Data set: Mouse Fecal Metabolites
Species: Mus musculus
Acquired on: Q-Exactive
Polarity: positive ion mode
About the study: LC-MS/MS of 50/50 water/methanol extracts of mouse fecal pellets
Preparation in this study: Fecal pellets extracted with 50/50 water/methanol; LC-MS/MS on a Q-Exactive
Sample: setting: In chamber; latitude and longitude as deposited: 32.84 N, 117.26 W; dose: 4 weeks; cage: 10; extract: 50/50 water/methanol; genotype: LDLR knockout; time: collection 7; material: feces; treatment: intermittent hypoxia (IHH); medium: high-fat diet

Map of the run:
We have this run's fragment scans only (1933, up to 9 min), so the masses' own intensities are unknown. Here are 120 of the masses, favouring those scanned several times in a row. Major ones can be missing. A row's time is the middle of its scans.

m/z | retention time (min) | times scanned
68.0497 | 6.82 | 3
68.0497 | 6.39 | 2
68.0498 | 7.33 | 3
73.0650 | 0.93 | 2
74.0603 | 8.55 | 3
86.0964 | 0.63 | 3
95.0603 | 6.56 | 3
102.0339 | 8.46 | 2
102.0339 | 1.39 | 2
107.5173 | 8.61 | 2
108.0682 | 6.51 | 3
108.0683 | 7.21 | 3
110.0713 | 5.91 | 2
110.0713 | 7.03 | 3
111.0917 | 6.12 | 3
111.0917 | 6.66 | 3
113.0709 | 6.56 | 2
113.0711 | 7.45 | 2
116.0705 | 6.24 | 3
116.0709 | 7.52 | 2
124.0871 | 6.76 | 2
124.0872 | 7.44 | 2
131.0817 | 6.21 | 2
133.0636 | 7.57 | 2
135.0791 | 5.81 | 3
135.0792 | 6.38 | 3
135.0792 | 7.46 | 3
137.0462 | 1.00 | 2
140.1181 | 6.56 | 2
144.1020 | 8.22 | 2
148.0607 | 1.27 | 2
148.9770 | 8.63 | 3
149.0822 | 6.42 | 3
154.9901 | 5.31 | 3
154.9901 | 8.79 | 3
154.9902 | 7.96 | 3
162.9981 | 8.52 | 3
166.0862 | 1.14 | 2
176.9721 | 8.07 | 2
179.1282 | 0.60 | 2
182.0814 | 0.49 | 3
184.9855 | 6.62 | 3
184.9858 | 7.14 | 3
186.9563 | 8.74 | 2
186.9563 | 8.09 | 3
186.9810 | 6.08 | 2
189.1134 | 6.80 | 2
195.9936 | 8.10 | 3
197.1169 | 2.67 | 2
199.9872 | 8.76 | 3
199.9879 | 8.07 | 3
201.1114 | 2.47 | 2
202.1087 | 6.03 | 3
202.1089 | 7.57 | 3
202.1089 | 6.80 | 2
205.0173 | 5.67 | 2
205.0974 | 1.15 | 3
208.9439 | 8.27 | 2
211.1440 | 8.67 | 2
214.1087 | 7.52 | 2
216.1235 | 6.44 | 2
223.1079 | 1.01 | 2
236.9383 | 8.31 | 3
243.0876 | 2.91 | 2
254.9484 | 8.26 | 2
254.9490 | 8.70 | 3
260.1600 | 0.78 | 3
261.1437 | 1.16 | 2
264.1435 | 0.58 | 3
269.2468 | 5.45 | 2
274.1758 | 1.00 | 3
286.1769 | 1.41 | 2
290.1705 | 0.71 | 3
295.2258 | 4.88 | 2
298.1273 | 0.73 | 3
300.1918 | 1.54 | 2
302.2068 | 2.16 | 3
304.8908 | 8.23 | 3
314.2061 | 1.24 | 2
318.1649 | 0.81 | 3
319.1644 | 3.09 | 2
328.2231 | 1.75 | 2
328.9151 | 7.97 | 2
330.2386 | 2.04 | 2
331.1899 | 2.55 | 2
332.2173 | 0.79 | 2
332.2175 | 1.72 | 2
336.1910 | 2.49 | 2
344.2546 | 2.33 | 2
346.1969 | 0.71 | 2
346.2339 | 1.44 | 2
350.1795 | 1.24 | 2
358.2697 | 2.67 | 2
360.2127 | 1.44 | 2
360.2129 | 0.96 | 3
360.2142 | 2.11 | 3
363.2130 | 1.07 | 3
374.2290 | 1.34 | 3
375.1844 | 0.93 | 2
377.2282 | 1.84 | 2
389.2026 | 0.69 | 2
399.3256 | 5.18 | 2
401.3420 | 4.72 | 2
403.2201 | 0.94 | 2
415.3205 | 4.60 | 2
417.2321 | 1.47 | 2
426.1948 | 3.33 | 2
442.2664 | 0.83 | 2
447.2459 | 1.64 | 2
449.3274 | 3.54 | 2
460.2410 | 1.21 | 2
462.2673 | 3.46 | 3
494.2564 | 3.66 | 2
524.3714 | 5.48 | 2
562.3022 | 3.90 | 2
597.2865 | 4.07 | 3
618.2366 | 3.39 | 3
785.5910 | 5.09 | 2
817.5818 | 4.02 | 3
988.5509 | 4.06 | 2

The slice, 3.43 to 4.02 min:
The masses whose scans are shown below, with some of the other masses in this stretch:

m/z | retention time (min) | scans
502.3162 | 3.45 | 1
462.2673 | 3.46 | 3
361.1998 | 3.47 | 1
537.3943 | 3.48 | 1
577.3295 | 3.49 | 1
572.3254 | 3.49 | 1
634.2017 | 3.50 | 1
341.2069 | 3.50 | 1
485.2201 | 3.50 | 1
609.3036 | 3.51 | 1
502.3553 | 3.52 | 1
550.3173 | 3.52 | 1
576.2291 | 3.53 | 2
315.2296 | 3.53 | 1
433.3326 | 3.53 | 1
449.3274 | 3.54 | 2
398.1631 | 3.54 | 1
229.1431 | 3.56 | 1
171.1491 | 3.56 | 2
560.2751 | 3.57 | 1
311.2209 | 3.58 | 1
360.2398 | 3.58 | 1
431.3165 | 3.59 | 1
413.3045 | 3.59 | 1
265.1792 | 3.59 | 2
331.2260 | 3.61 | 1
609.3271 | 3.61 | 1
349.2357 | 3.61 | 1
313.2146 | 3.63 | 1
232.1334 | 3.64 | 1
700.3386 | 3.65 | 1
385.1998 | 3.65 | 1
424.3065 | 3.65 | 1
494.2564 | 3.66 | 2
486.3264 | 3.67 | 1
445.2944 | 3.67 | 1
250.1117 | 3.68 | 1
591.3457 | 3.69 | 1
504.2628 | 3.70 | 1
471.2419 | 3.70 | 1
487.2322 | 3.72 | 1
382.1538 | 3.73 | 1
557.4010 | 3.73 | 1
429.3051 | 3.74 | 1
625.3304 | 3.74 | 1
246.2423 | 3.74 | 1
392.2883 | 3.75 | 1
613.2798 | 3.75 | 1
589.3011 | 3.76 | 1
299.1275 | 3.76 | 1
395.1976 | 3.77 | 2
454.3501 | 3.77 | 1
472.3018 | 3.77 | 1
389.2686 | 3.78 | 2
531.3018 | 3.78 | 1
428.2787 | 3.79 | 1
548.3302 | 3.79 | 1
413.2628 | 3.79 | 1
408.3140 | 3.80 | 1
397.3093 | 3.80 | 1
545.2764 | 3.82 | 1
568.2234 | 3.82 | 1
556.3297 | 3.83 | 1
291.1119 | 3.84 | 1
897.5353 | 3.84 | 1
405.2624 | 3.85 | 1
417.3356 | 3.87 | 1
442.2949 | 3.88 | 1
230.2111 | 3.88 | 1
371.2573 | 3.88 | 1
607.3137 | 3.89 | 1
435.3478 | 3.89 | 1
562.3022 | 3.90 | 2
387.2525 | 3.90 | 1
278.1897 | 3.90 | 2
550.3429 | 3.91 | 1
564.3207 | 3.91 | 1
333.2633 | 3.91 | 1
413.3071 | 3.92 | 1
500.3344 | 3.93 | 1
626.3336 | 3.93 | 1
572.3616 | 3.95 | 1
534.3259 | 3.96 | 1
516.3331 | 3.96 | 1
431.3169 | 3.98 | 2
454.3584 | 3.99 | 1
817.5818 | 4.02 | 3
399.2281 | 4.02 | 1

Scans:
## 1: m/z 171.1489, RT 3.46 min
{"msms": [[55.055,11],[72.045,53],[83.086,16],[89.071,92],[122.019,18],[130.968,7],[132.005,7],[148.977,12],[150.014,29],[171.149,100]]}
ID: Tentatively 3-Cyclohexyl-1,1-dimethylurea, CN(C)C(=O)NC1CCCCC1 (C9H18N2O, [M+H]+). Estimated probability 0.62.
Candidates for C9H18N2O [M+H]+, with the chance of each: 3-Cyclohexyl-1,1-dimethylurea, CN(C)C(=O)NC1CCCCC1 0.62; not listed 0.38
Peak assignments: 55.055: C4H7+ (C5H12N2O lost); 72.045: C3H6NO+ (C6H13N lost); 83.086: C6H11+ (C3H8N2O lost); 89.071: C3H9N2O+ (C6H10 lost); 171.149: precursor

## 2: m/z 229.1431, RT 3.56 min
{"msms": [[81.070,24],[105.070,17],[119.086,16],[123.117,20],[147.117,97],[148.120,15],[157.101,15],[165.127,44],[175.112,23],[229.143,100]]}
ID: Likely the lipid FA 12:2;O2 (C12H20O4, [M+H]+). Estimated probability 0.77.
Peak assignments: 81.070: C6H9+ (C6H12O4 lost); 105.070: C8H9+; 119.086: C9H11+; 123.117: C9H15+ (C3H6O4 lost); 147.117: C11H15+; 157.101: C12H13+; 165.127: C11H17O+ (CH2O2 + H2O lost); 175.112: C12H15O+ (3 H2O lost); 229.143: precursor

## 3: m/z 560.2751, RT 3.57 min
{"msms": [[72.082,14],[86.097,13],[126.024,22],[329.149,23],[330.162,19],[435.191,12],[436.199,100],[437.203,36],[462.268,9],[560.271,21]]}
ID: Low-mass fragments fit 86.097 C5H12N+, 72.082 C4H10N+. No formula scored well. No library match.

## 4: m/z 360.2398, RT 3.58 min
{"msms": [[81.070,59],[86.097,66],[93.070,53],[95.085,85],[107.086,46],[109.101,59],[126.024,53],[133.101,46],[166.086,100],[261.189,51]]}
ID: Low-mass fragments fit 133.101 C10H13+, 109.101 C8H13+, 107.086 C8H11+, 95.085 C7H11+, 93.070 C7H9+, 86.097 C5H12N+, 81.070 C6H9+. No formula scored well. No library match.

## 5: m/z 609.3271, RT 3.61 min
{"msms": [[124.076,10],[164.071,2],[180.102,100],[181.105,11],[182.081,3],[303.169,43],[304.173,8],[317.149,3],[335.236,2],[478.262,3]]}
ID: Tentative composition C33H45N4O7+. Estimated probability 0.87. Class: Tetrapyrroles and derivatives.
Peak assignments: 124.076: C7H10NO+; 180.102: C10H14NO2+; 303.169: C17H23N2O3+

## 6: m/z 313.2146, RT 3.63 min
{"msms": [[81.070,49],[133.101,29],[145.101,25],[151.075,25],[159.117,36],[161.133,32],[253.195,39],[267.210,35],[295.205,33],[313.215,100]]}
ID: Mass differences fit H2O to 295.205, CH2O2 to 267.210, C2H4O2 to 253.195. Low-mass fragments fit 161.133 C12H17+, 159.117 C12H15+, 145.101 C11H13+, 133.101 C10H13+, 81.070 C6H9+. No formula scored well. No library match.

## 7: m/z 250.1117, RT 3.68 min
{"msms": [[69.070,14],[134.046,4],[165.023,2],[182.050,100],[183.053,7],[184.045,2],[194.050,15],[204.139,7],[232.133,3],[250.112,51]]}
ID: Tentatively N-(3-methylbut-2-enyl)-2-methylsulfanyl-7H-purin-6-amine, CSc1nc(NCC=C(C)C)c2[nH]cnc2n1 (C11H15N5S, [M+H]+). Estimated probability 0.69. Class: Imidazopyrimidines.
Candidates for C11H15N5S [M+H]+, with the chance of each: N-(3-methylbut-2-enyl)-2-methylsulfanyl-7H-purin-6-amine, CSc1nc(NCC=C(C)C)c2[nH]cnc2n1 0.69; not listed 0.31
Peak assignments: 69.070: C5H9+ (C6H7N5S lost); 182.050: C6H8N5S+ (C5H8 lost); 194.050: C7H8N5S+ (C4H8 lost); 250.112: precursor

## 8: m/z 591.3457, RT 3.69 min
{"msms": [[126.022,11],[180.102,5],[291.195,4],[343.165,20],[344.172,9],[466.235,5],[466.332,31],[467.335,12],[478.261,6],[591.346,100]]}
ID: No formula scored well. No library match.

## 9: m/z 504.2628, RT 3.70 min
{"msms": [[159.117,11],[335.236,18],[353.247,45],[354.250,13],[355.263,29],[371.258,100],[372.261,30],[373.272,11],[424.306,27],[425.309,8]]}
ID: The ion is C24H42NO8S+. A better scan would help confirm this.

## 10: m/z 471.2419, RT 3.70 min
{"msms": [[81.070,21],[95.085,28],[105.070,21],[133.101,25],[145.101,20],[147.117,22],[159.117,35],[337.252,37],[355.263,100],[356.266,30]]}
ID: Tentative composition C24H39O7S+. Estimated probability 0.74. Class: Steroids and steroid derivatives.
Peak assignments: 81.070: C6H9+; 95.085: C7H11+; 105.070: C8H9+; 133.101: C10H13+; 145.101: C11H13+; 147.117: C11H15+; 159.117: C12H15+

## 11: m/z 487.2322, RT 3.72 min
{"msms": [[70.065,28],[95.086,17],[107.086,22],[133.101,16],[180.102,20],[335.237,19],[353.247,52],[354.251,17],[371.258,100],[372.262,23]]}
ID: Low-mass fragments fit 133.101 C10H13+, 107.086 C8H11+, 95.086 C7H11+, 70.065 C4H8N+. No formula scored well. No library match.

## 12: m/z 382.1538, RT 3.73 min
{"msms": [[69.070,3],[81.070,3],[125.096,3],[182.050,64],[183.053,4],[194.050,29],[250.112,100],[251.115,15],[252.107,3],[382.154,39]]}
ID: [M+H]+ of C16H23N5O4S, probably CSc1nc(NCC=C(C)C)c2ncn(C3OC(CO)C(O)C3O)c2n1. Estimated probability 0.74. Class: Purine nucleosides.
Candidates for C16H23N5O4S [M+H]+, with the chance of each: CSc1nc(NCC=C(C)C)c2ncn(C3OC(CO)C(O)C3O)c2n1 0.74; not listed 0.26
Peak assignments: 250.112: C11H16N5S+ (*n1cnc2c(NCC=C(C)C)nc(SC)nc21); 382.154: precursor

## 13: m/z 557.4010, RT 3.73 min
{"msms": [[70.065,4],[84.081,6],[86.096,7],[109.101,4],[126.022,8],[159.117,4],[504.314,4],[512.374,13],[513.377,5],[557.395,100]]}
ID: Low-mass fragments fit 159.117 C12H15+, 109.101 C8H13+, 86.096 C5H12N+, 84.081 C5H10N+, 70.065 C4H8N+. No formula scored well. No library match.

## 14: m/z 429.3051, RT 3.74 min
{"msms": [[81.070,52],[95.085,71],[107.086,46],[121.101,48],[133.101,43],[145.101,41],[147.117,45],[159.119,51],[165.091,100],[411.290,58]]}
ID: Low-mass fragments fit 147.117 C11H15+, 145.101 C11H13+, 133.101 C10H13+, 121.101 C9H13+, 107.086 C8H11+, 95.085 C7H11+, 81.070 C6H9+. No formula scored well. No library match.

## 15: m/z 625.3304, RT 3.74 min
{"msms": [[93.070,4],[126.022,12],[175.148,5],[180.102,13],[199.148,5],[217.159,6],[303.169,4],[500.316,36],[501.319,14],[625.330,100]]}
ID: Low-mass fragments fit 93.070 C7H9+. No formula scored well. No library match.

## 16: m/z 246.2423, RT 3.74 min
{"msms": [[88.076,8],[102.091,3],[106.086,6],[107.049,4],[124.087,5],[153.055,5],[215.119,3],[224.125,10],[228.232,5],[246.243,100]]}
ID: The ion is C14H32NO2+.

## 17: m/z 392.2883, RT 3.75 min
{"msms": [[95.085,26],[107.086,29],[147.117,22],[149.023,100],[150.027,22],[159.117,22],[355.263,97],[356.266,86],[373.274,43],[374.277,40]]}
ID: The ion is C24H39O4+. Estimated probability 0.97. Class: Steroids and steroid derivatives. What was isolated is the M+1 isotope of that ion.

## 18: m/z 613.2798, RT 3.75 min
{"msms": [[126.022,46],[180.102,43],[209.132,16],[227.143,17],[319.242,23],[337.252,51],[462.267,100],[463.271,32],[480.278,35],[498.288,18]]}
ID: [M+NH4]+ of C26H45NO10S2; a weak lead is 3-Sulfocholyltaurine, CC(CCC(=O)NCCS(=O)(=O)O)C1CCC2C3C(O)CC4CC(OS(=O)(=O)O)CCC4(C)C3CC(O)C12C or something close to it. Estimated probability 0.52. Class: Steroids and steroid derivatives.
Candidates for C26H45NO10S2 [M+NH4]+, with the chance of each: 3-Sulfocholyltaurine, CC(CCC(=O)NCCS(=O)(=O)O)C1CCC2C3C(O)CC4CC(OS(=O)(=O)O)CCC4(C)C3CC(O)C12C 0.28; CC(CCC(=O)NCCS(=O)(=O)O)C1CCC2C3C(OS(=O)(=O)O)CC4CC(O)CCC4(C)C3CC(O)C12C 0.14; CC(CCC(=O)NCCS(=O)(=O)O)C1CCC2C3C(O)CC4CC(O)CCC4(C)C3CC(OS(=O)(=O)O)C12C (in silico) 0.03; not listed 0.55
Peak assignments: 126.022: C2H8NO3S+; 180.102: C10H14NO2+; 227.143: C16H19O+; 498.288: C23H48NO6S2+ (C3HNO4 lost)

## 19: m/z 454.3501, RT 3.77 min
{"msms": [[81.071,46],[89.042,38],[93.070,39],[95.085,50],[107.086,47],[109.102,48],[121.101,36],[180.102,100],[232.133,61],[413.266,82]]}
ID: Tentative composition C26H48NO5+. Estimated probability 0.54.
Peak assignments: 81.071: C6H9+; 93.070: C7H9+; 95.085: C7H11+; 107.086: C8H11+; 109.102: C8H13+; 121.101: C9H13+; 180.102: C10H14NO2+; 232.133: C14H18NO2+

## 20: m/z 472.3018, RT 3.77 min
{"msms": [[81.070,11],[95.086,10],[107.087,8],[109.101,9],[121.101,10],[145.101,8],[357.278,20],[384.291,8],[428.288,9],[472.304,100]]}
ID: Low-mass fragments fit 145.101 C11H13+, 121.101 C9H13+, 109.101 C8H13+, 107.087 C8H11+, 95.086 C7H11+, 81.070 C6H9+. No formula scored well. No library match.

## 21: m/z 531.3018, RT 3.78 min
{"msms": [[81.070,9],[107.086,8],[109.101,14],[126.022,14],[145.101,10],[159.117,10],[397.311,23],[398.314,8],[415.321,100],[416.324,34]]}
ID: Ion C27H47O8S+, likely [M+H]+ of C27H46O8S; structure open. Estimated probability 0.82. Class: Steroids and steroid derivatives. A better scan would help confirm this.
Peak assignments: 81.070: C6H9+; 107.086: C8H11+; 109.101: C8H13+; 145.101: C11H13+; 159.117: C12H15+; 397.311: C24H45O2S+ (C3H2O6 lost); 415.321: C24H47O3S+ (C3O5 lost)

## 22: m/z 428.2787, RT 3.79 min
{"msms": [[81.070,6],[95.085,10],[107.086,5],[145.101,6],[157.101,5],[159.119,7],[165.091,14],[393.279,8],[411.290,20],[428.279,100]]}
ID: Tentative composition C26H38NO4+. Another ion of the same compound would help confirm this. Estimated probability 0.62.
Peak assignments: 81.070: C6H9+; 95.085: C7H11+; 107.086: C8H11+; 145.101: C11H13+; 157.101: C12H13+; 165.091: C10H13O2+; 428.279: precursor

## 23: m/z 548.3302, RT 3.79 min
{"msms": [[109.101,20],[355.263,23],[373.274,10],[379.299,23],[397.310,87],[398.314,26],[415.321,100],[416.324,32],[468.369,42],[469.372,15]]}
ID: Appears at about the same time as scan 21, and together they fit one molecule, C27H46O8S, as [M+H]+ there and [M+NH4]+ here. That would make the ion C27H50NO8S+.
Peak assignments: 109.101: C8H13+; 355.263: C24H35O2+; 397.310: C24H45O2S+ (C3H5NO6 lost); 415.321: C24H47O3S+ (C3H3NO5 lost); 468.369: C27H50NO5+ (SO3 lost)

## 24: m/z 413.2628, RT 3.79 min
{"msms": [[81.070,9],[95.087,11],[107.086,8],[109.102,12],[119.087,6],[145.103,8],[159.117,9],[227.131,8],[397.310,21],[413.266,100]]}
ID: Ion C24H38NaO4+, likely [M+Na]+ of C24H38O4; structure open. Estimated probability 0.82. Class: Steroids and steroid derivatives.
Candidates for C24H38O4 [M+Na]+, with the chance of each: Apocholic acid, CC(CCC(=O)O)C1CCC2=C3CCC4CC(O)CCC4(C)C3CC(O)C21C 0.18; CC(CCC(=O)O)C1CCC2C3CC(=O)C4CC(O)CCC4(C)C3CCC12C 0.10; 3a,7k-chenodeoxy-cholic-acid, CC(CCC(=O)O)C1CCC2C3C(=O)CC4CC(O)CCC4(C)C3CCC12C 0.08; 3beta-Hydroxy-11-oxo-5beta-cholan-24-oic Acid, CC(CCC(=O)O)C1CCC2C3CCC4CC(O)CCC4(C)C3C(=O)CC12C 0.03; not listed 0.61
Peak assignments: 81.070: C6H9+; 95.087: C7H11+; 107.086: C8H11+; 109.102: C8H13+; 159.117: C12H15+; 413.266: precursor

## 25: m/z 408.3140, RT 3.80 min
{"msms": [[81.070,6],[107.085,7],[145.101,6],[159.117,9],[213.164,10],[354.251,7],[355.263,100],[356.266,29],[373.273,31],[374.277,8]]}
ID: [M+NH4]+ of C24H38O4; a weak lead is 7alpha-hydroxy-3-oxo-5beta-cholan-24-oate, CC(CCC(=O)O)C1CCC2C3C(O)CC4CC(=O)CCC4(C)C3CCC12C or something close to it. Estimated probability 0.68. Class: Steroids and steroid derivatives.
Peak assignments: 81.070: C6H9+; 107.085: C8H11+; 145.101: C11H13+; 159.117: C12H15+; 213.164: C16H21+; 355.263: C24H35O2+ (2 H2O + NH3 lost); 373.273: C24H37O3+ (H2O + NH3 lost)

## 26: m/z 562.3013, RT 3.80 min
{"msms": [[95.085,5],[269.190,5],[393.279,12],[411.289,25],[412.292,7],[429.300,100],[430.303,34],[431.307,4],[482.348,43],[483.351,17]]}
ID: Tentative composition C27H48NO9S+. Estimated probability 0.81.
Peak assignments: 95.085: C7H11+; 269.190: C19H25O+; 411.289: C24H43O3S+ (C3H5NO6 lost); 429.300: C24H45O4S+ (C3H3NO5 lost); 482.348: C27H48NO6+ (SO3 lost)

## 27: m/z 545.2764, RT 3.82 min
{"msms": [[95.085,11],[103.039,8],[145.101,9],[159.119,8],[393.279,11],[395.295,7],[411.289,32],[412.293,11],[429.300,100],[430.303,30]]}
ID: Tentative composition C27H45O9S+. Estimated probability 0.52. Class: Steroids and steroid derivatives.
Peak assignments: 95.085: C7H11+; 103.039: C4H7O3+; 145.101: C11H13+; 159.119: C9H19S+; 393.279: C24H41O2S+ (C3H4O7 lost); 395.295: C24H43O2S+ (C3H2O7 lost); 411.289: C24H43O3S+ (C3H2O6 lost); 429.300: C24H45O4S+ (C3O5 lost)

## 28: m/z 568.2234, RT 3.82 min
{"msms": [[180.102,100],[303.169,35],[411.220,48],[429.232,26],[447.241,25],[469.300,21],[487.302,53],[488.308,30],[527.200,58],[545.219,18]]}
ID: No formula scored well. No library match.

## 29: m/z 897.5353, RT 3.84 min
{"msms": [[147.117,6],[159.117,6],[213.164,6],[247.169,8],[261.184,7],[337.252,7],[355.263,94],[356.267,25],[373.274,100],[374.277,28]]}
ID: Tentative composition C48H78N2NaO12+. Another ion of the same compound would help confirm this. Estimated probability 0.60.
Peak assignments: 147.117: C11H15+; 159.117: C12H15+; 213.164: C16H21+

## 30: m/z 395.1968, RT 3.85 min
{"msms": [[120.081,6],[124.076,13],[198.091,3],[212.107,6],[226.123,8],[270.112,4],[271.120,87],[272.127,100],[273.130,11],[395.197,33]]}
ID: Tentative composition C23H27N2O4+. Estimated probability 0.81.
Peak assignments: 120.081: C8H10N+; 124.076: C7H10NO+; 212.107: C14H14NO+ (C9H13NO3 lost); 226.123: C15H16NO+ (C8H11NO3 lost); 270.112: C16H16NO3+ (C7H11NO lost); 272.127: C16H18NO3+ (C7H9NO lost); 395.197: precursor

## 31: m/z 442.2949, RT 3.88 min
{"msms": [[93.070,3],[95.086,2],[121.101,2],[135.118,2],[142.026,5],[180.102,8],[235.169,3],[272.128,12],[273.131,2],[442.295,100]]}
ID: Low-mass fragments fit 121.101 C9H13+, 95.086 C7H11+, 93.070 C7H9+. Ranked ion formulas (unconfirmed): C27H40NO4+ 0.45. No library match.

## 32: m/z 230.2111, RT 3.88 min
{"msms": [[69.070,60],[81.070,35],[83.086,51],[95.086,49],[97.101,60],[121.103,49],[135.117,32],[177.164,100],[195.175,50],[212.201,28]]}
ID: Ion C13H28NO2+, likely [M+H]+ of C13H27NO2; structure open. Estimated probability 0.82. Class: Fatty Acyls.
Candidates for C13H27NO2 [M+H]+, with the chance of each: NC(=O)CCCCCCCCCCCCO (in silico) 0.07; 13-amino-tridecanoic acid, NCCCCCCCCCCCCC(=O)O 0.05; 12-aminotridecanoic acid, CC(N)CCCCCCCCCCC(=O)O 0.05; not listed 0.83
Peak assignments: 69.070: C5H9+ (C8H19NO2 lost); 81.070: C6H9+; 83.086: C6H11+ (C7H17NO2 lost); 95.086: C7H11+; 97.101: C7H13+ (C6H15NO2 lost); 135.117: C10H15+; 177.164: C13H21+ (2 H2O + NH3 lost); 195.175: C13H23O+ (H2O + NH3 lost); 212.201: C13H26NO+ (H2O lost)

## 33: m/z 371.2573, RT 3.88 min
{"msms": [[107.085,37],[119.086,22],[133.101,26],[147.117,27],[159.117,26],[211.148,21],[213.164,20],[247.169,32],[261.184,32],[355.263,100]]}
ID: The ion is C24H35O3+. Estimated probability 1.00. Class: Steroids and steroid derivatives.
Peak assignments: 107.085: C8H11+; 119.086: C9H11+; 133.101: C10H13+; 147.117: C11H15+; 159.117: C12H15+; 211.148: C16H19+ (C8H16O3 lost); 213.164: C16H21+ (C8H14O3 lost); 247.169: C16H23O2+ (C8H12O lost); 261.184: C17H25O2+ (C7H10O lost)

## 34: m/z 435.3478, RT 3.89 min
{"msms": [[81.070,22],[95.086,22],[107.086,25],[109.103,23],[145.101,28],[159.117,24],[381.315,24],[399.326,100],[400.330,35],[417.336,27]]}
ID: [M+H-H2O]+ of C27H48O5; probably Latimerol, CC(CCCC(CO)CO)C1CCC2C3C(O)CC4CC(O)CCC4(C)C3CC(O)C12C or a near isomer. Estimated probability 0.83. Class: Steroids and steroid derivatives.
Peak assignments: 81.070: C6H9+; 95.086: C7H11+; 107.086: C8H11+; 109.103: C8H13+; 145.101: C11H13+; 159.117: C12H15+; 381.315: C27H41O+ (3 H2O lost); 399.326: C27H43O2+ (2 H2O lost); 417.336: C27H45O3+ (H2O lost)

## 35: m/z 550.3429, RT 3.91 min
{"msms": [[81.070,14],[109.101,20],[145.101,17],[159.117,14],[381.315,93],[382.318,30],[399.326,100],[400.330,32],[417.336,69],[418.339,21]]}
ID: Ion C27H52NO8S+, likely [M+NH4]+ of C27H48O8S; structure open. Estimated probability 0.95. Class: Steroids and steroid derivatives.
Candidates for C27H48O8S [M+NH4]+, with the chance of each: CC(CCCC(C)(O)COS(=O)(=O)O)C1CCC2C3C(O)CC4CC(O)CCC4(C)C3CC(O)C12C 0.14; 5b-Cyprinol sulfate, CC(CCCC(CO)COS(=O)(=O)O)C1CCC2C3C(O)CC4CC(O)CCC4(C)C3CC(O)C12C 0.06; CC(CO)C(CCC(C)C1CCC2C3C(O)CC4CC(O)CCC4(C)C3CC(O)C12C)OS(=O)(=O)O (in silico) 0.03; not listed 0.77
Peak assignments: 81.070: C6H9+; 109.101: C8H13+; 145.101: C11H13+; 159.117: C12H15+; 381.315: C24H45OS+ (C3H7NO7 lost); 399.326: C24H47O2S+ (C3H5NO6 lost); 417.336: C24H49O3S+ (C3H3NO5 lost)

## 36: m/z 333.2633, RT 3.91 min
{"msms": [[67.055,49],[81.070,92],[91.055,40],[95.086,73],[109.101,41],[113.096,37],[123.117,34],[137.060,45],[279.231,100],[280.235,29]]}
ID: Ion C18H37O5+, likely [M+H]+ of C18H36O5; structure open. Estimated probability 0.92. Class: Fatty Acyls. A better scan would help confirm this.
Peak assignments: 67.055: C5H7+; 81.070: C6H9+; 91.055: C7H7+; 95.086: C7H11+; 109.101: C8H13+; 113.096: C7H13O+; 123.117: C9H15+; 137.060: C8H9O2+; 279.231: C18H31O2+ (3 H2O lost)

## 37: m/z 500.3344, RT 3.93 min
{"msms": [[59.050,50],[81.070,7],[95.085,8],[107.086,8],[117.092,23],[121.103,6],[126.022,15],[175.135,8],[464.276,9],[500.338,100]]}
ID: Low-mass fragments fit 117.092 C6H13O2+, 107.086 C8H11+, 95.085 C7H11+, 81.070 C6H9+, 59.050 C3H7O+. No formula scored well. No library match.

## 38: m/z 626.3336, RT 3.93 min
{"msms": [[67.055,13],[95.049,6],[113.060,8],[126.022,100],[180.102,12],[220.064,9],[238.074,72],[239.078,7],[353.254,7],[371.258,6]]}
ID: Tentative composition C30H53NNaO9S+. Another ion of the same compound would help confirm this. Estimated probability 0.64.
Peak assignments: 67.055: C5H7+; 95.049: C6H7O+; 113.060: C6H9O2+; 126.022: C2H8NO3S+; 180.102: C10H14NO2+; 220.064: C8H14NO4S+; 238.074: C8H16NO5S+

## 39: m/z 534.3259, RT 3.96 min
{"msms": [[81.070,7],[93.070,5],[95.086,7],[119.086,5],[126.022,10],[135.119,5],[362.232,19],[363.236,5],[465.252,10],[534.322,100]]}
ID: Low-mass fragments fit 119.086 C9H11+, 95.086 C7H11+, 93.070 C7H9+, 81.070 C6H9+. No formula scored well. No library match.

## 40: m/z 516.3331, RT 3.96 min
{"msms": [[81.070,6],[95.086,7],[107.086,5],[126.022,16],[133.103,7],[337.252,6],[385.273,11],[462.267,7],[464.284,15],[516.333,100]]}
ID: Tentative composition C27H50NO6S+. Another ion of the same compound would help confirm this. Estimated probability 0.61.
Peak assignments: 81.070: C6H9+; 95.086: C7H11+; 107.086: C8H11+; 126.022: C2H8NO3S+; 133.103: C7H17S+; 337.252: C24H33O+; 385.273: C25H37O3+; 464.284: C26H42NO4S+; 516.333: precursor

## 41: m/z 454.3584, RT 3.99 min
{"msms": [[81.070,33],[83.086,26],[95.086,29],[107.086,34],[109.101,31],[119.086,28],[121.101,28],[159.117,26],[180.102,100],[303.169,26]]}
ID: Low-mass fragments fit 159.117 C12H15+, 121.101 C9H13+, 119.086 C9H11+, 109.101 C8H13+, 107.086 C8H11+, 95.086 C7H11+, 83.086 C6H11+, 81.070 C6H9+. No formula scored well. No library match.

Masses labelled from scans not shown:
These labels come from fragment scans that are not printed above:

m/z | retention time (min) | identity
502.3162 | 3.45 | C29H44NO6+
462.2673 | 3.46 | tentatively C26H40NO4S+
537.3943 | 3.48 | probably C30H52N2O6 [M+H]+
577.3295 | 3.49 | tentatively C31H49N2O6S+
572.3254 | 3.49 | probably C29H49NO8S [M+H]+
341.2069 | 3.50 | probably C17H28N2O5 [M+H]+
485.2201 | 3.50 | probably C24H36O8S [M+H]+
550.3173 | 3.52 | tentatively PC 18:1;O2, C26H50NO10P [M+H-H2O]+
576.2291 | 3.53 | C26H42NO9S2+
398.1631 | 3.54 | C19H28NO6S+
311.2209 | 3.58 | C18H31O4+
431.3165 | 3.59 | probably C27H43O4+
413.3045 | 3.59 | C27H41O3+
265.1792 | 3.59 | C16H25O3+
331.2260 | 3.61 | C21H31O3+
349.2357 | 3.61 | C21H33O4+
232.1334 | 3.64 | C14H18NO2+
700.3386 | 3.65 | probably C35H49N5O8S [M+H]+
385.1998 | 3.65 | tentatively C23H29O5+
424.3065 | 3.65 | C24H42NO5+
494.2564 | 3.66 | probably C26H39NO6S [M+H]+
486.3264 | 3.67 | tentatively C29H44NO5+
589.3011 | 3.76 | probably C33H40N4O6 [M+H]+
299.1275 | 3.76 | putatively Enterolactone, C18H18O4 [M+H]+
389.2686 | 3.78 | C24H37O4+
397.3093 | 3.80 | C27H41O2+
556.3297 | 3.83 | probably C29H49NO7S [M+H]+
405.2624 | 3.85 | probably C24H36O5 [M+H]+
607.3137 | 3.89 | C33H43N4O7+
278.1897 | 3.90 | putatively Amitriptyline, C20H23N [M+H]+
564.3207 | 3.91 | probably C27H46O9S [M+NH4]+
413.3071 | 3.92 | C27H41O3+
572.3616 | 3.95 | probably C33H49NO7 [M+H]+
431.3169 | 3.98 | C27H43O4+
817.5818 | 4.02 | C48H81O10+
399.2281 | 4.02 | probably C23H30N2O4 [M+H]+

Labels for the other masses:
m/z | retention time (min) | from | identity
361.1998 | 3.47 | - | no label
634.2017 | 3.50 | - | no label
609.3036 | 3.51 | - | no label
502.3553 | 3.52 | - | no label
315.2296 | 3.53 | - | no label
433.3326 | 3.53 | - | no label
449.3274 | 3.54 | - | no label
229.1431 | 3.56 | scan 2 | likely FA 12:2;O2, C12H20O4 [M+H]+
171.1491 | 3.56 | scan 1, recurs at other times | tentatively 3-Cyclohexyl-1,1-dimethylurea, C9H18N2O [M+H]+ (perhaps background, or a peak's tail)
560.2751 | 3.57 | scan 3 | no label
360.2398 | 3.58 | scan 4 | no label
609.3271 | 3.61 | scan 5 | tentatively C33H45N4O7+
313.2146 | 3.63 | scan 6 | no label
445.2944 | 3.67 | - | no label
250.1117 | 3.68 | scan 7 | tentatively N-(3-methylbut-2-enyl)-2-methylsulfanyl-7H-purin-6-amine, C11H15N5S [M+H]+
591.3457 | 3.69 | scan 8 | no label
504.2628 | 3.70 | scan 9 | probably C24H42NO8S+
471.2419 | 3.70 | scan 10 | tentatively C24H39O7S+
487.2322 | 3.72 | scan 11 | no label
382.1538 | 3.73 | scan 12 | likely CSc1nc(NCC=C(C)C)c2ncn(C3OC(CO)C(O)C3O)c2n1, C16H23N5O4S [M+H]+
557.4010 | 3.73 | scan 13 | no label
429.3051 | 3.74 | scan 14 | no label
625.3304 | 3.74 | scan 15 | no label
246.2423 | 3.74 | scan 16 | probably C14H32NO2+
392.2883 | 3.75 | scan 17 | perhaps an isotope peak of C24H39O4+
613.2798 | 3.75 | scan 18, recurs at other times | tentatively 3-Sulfocholyltaurine or an isomer, C26H45NO10S2 [M+NH4]+ (perhaps background, or a peak's tail)
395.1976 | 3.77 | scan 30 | tentatively C23H27N2O4+
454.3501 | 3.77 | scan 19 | tentatively C26H48NO5+
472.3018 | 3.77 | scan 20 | no label
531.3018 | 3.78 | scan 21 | probably C27H46O8S [M+H]+
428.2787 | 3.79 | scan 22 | tentatively C26H38NO4+
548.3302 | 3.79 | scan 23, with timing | probably [M+NH4]+ of the molecule that gives 531.3018 (C27H46O8S)
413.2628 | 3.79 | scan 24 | probably C24H38O4 [M+Na]+
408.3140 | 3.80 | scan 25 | tentatively 7alpha-hydroxy-3-oxo-5beta-cholan-24-oate or an isomer, C24H38O4 [M+NH4]+
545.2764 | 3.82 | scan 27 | tentatively C27H45O9S+
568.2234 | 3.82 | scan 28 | no label
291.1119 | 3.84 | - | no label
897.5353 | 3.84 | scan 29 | tentatively C48H78N2NaO12+
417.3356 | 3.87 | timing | probably [M+H-2H2O]+ of the molecule that gives 435.3478 (likely Latimerol or an isomer)
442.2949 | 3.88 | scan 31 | no label
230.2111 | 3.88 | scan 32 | probably C13H27NO2 [M+H]+
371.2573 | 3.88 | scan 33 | C24H35O3+
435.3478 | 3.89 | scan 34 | likely Latimerol or an isomer, C27H48O5 [M+H-H2O]+
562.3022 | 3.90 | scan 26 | tentatively C27H48NO9S+
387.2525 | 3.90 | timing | probably [M+H-H2O]+ of the molecule that gives 405.2624 (C24H36O5)
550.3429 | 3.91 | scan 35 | probably C27H48O8S [M+NH4]+
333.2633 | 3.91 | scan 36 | probably C18H36O5 [M+H]+
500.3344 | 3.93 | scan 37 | no label
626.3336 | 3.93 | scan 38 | tentatively C30H53NNaO9S+
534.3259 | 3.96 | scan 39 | no label
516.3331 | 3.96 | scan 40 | tentatively C27H50NO6S+
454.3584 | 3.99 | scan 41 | no label

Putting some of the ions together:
- At 3.78 min, 2 masses probably come from one molecule, C27H46O8S: 531.3018 [M+H]+ and 548.3302 [M+NH4]+.
- At 3.85 min, 2 masses probably come from one molecule, C24H36O5: 405.2624 [M+H]+ and 387.2525 [M+H-H2O]+.
- At 3.89 min, 2 masses probably come from one molecule, likely Latimerol or an isomer (C27H48O5): 435.3478 [M+H-H2O]+ and 417.3356 [M+H-2H2O]+.